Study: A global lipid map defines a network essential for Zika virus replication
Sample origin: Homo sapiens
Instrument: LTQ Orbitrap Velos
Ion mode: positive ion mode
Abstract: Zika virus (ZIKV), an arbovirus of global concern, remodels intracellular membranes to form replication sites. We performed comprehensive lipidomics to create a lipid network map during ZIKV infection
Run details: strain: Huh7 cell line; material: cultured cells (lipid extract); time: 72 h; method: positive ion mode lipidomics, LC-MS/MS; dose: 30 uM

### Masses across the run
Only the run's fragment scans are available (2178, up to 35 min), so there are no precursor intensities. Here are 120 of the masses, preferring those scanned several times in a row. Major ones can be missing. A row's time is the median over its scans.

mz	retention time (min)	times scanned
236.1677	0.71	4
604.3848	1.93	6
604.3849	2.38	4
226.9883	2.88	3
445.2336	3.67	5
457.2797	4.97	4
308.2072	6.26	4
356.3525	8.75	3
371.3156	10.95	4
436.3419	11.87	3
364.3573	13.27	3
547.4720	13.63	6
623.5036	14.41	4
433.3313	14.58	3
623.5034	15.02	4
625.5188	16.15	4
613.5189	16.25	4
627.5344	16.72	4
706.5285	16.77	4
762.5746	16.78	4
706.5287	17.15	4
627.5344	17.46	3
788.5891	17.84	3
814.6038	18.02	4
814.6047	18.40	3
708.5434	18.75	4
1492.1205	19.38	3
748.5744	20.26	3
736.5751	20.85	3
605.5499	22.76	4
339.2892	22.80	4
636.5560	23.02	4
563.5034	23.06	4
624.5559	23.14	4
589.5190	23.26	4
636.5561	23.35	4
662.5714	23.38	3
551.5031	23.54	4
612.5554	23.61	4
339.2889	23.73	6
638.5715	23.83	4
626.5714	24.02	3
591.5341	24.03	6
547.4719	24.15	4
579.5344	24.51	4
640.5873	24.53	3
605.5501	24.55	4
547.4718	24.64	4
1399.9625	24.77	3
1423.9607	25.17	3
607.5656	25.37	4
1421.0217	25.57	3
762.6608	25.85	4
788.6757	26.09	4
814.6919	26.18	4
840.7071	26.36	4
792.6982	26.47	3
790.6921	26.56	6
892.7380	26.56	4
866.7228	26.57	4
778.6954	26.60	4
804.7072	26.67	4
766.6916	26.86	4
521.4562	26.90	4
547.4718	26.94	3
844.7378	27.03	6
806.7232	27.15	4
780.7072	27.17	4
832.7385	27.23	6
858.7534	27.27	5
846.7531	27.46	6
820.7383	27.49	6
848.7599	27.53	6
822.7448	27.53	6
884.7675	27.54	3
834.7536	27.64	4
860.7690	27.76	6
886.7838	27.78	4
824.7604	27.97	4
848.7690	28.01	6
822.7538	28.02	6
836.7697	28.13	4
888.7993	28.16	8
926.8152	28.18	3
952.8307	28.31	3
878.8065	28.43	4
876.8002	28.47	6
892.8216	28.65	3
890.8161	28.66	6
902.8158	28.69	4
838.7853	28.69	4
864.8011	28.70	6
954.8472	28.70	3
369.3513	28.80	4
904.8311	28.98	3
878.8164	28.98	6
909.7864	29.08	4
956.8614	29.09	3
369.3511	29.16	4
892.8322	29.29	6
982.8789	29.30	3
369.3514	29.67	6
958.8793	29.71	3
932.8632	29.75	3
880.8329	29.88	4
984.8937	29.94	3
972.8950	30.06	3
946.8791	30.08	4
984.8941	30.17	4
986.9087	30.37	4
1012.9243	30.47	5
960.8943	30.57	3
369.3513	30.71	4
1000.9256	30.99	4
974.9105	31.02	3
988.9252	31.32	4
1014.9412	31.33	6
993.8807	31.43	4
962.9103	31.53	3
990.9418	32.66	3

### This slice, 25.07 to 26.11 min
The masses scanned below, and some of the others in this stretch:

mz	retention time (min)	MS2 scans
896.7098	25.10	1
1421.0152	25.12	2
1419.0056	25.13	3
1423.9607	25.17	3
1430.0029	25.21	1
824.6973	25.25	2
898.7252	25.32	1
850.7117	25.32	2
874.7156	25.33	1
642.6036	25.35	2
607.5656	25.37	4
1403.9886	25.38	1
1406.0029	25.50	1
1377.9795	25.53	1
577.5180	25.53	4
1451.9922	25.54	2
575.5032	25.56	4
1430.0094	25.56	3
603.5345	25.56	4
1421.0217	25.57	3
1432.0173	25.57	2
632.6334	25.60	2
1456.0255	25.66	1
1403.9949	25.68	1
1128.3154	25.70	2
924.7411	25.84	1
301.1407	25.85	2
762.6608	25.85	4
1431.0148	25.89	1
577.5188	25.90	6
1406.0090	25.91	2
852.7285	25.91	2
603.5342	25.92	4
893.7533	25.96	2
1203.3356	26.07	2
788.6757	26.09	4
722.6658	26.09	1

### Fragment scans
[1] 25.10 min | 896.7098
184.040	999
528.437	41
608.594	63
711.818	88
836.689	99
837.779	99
Tentatively the lipid PC 44:3 (C52H98NO8P, [M+H]+).
Assigned peaks: 836.689 C50H95NO6P+ loss of C2H4O2 | 184.040 C11H6NO2+

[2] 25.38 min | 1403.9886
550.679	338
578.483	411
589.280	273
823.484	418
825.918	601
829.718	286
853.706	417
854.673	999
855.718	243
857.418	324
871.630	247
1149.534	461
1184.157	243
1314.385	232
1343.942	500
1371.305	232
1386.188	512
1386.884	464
Best ion formula, uncertain: C77H145O17P2+. This ion alone may not settle the call. Much of the strong signal is not assigned to this ion.

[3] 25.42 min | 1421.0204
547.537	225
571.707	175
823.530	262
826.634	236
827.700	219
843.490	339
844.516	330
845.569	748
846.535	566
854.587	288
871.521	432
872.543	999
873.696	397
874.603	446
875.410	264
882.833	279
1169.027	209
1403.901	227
Best ion formula, uncertain: C77H148NO17P2+. This ion alone may not settle the call. Much of the strong signal is not assigned to this ion.

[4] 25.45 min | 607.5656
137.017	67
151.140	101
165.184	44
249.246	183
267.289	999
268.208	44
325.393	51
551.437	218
Ion formula C39H75O4+; adduct and structure open. A better scan would help confirm this.

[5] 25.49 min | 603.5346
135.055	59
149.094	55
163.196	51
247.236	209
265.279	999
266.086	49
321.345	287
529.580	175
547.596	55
Best ion formula, uncertain: C39H71O4+. A better scan would help confirm this. Much of the strong signal is not assigned to this ion.

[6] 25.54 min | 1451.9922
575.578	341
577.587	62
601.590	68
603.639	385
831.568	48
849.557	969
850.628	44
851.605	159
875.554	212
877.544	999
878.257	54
Best ion formula, uncertain: C79H146NaO17P2+. A better scan would help confirm this. Much of the strong signal is not assigned to this ion.

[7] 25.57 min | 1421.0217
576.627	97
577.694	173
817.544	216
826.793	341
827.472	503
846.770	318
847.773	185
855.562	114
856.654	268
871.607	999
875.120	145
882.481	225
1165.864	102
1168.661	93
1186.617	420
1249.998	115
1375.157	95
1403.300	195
Best ion formula, uncertain: C77H148NO17P2+. Much of the strong signal is not assigned to this ion.

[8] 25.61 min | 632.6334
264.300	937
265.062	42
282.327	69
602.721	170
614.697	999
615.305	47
Ion formula C42H82NO2+; adduct and structure open. A better scan would help confirm this. Much of the strong signal is not assigned to this ion.

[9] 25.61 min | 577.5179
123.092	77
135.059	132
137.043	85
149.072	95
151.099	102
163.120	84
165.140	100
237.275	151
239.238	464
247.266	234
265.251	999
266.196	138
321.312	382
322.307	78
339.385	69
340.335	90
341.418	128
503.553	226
Ion formula C37H69O4+; adduct and structure open. A better scan would help confirm this.

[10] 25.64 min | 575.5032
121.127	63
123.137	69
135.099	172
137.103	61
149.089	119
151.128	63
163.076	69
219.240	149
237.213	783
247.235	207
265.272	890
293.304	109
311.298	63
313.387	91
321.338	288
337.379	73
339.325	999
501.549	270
Best ion formula, uncertain: C37H67O4+. Much of the strong signal is not assigned to this ion.

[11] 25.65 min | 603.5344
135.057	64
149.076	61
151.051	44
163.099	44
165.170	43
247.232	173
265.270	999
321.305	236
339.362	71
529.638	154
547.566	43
Best ion formula, uncertain: C39H71O4+. A better scan would help confirm this. Much of the strong signal is not assigned to this ion.

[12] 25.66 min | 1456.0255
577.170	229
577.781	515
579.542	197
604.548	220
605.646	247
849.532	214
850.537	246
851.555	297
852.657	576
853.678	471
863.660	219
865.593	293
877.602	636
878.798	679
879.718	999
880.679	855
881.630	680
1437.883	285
Best ion formula, uncertain: C81H149O17P2+. This ion alone may not settle the call. Much of the strong signal is not assigned to this ion.

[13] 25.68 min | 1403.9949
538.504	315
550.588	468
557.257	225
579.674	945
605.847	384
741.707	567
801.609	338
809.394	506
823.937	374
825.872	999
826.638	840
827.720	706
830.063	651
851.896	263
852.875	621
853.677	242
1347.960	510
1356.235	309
Best ion formula, uncertain: C77H145O17P2+. This ion alone may not settle the call. Much of the strong signal is not assigned to this ion.

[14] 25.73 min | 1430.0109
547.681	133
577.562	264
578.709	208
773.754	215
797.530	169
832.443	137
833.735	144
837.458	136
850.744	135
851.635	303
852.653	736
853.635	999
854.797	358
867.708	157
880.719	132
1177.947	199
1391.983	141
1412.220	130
Best ion formula, uncertain: C79H147O17P2+. This ion alone may not settle the call. Much of the strong signal is not assigned to this ion.

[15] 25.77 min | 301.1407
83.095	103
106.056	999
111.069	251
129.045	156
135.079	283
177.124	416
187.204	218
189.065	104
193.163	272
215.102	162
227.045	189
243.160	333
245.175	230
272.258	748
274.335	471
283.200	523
Best ion formula, uncertain: C16H22NaO4+. A better scan would help confirm this.

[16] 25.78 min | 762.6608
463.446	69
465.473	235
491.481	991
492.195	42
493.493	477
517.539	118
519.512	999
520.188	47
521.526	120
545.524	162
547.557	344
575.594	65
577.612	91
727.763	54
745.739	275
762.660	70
Ion C47H88NO6+, likely [M+NH4]+ of C47H84O6; structure open. Class: Glycerolipids. A better scan would help confirm this.
Assigned peaks: 762.660 precursor | 519.512 C35H67O2+ | 491.481 C33H63O2+

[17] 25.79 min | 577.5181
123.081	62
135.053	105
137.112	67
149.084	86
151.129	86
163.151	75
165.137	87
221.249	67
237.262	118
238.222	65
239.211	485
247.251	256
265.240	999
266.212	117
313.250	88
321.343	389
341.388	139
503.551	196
Ion formula C37H69O4+; adduct and structure open. A better scan would help confirm this. Much of the strong signal is not assigned to this ion.

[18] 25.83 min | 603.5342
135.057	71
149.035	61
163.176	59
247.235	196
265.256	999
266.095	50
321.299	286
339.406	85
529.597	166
Ion formula C39H71O4+; adduct and structure open. A better scan would help confirm this. Much of the strong signal is not assigned to this ion.

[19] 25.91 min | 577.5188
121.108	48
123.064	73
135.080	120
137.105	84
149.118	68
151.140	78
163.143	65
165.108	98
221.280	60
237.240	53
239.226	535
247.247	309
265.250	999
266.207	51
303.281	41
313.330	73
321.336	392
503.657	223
Best ion formula, uncertain: C37H69O4+. Much of the strong signal is not assigned to this ion.

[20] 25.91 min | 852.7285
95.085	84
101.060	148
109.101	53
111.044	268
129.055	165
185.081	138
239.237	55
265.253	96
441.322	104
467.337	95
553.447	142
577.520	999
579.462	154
Best ion formula, uncertain: C51H98NO8+.
Assigned peaks: 579.462 C35H63O6+ | 577.520 C37H69O4+ | 553.447 C33H61O6+ | 467.337 C27H47O6+ | 441.322 C25H45O6+ | 265.253 C18H33O+ | 239.237 C16H31O+ | 185.081 C9H13O4+ | 129.055 C6H9O3+ | 111.044 C6H7O2+ | 109.101 C8H13+ | 101.060 C5H9O2+ | 95.085 C7H11+

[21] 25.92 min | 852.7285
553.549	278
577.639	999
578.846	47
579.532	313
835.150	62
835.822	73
Ion formula C51H98NO8+; adduct and structure open. A better scan would help confirm this.

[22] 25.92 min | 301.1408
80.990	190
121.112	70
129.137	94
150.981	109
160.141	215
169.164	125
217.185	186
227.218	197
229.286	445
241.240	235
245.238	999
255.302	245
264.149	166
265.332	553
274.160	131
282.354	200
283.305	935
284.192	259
Best ion formula, uncertain: C16H22NaO4+. A better scan would help confirm this. Much of the strong signal is not assigned to this ion.

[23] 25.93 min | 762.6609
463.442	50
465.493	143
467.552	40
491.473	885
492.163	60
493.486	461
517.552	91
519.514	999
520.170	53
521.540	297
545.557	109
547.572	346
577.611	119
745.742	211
Best ion formula, uncertain: C47H88NO6+.

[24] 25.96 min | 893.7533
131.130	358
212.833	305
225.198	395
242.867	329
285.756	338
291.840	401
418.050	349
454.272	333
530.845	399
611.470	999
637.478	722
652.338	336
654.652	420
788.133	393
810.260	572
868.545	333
Ion formula C53H101N2O8+; adduct and structure open. This ion alone may not settle the call.

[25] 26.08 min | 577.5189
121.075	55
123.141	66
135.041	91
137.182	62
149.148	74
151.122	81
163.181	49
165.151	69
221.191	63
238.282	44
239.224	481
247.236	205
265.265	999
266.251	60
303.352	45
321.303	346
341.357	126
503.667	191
Ion formula C37H69O4+; adduct and structure open. A better scan would help confirm this. Much of the strong signal is not assigned to this ion.

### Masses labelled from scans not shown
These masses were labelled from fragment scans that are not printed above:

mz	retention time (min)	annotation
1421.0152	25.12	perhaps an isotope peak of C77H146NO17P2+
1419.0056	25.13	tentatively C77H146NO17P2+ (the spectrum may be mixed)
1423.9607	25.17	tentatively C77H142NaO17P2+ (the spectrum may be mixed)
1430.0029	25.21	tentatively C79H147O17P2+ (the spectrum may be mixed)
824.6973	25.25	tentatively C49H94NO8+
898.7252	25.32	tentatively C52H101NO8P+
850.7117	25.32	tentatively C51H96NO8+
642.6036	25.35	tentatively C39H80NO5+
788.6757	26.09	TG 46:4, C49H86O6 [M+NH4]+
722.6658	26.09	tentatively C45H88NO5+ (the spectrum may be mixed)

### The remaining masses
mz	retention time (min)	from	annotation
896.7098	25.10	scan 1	tentatively PC 44:3, C52H98NO8P [M+H]+
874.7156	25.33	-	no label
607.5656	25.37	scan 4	probably C39H75O4+
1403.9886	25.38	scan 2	tentatively C77H145O17P2+ (the spectrum may be mixed)
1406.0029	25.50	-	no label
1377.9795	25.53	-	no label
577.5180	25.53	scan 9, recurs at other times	probably C37H69O4+ (perhaps background, or a peak's tail)
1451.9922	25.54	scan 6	tentatively C79H146NaO17P2+ (the spectrum may be mixed)
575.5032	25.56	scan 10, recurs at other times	tentatively C37H67O4+ (the spectrum may be mixed) (perhaps background, or a peak's tail)
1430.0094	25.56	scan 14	tentatively C79H147O17P2+ (the spectrum may be mixed)
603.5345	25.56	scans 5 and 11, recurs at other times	tentatively C39H71O4+ (the spectrum may be mixed) (perhaps background, or a peak's tail)
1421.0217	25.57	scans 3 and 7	tentatively C77H148NO17P2+ (the spectrum may be mixed)
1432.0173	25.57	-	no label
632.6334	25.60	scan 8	probably C42H82NO2+ (the spectrum may be mixed)
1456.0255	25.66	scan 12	tentatively C81H149O17P2+ (the spectrum may be mixed)
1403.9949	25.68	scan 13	tentatively C77H145O17P2+ (the spectrum may be mixed)
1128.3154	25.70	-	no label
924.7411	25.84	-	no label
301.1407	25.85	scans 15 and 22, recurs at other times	tentatively C16H22NaO4+ (perhaps background, or a peak's tail)
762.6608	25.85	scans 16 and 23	probably C47H84O6 [M+NH4]+
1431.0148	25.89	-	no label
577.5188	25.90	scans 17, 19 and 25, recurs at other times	probably C37H69O4+ (the spectrum may be mixed) (perhaps background, or a peak's tail)
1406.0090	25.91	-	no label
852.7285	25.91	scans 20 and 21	tentatively C51H98NO8+
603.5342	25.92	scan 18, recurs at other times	probably C39H71O4+ (the spectrum may be mixed) (perhaps background, or a peak's tail)
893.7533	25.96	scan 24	probably C53H101N2O8+
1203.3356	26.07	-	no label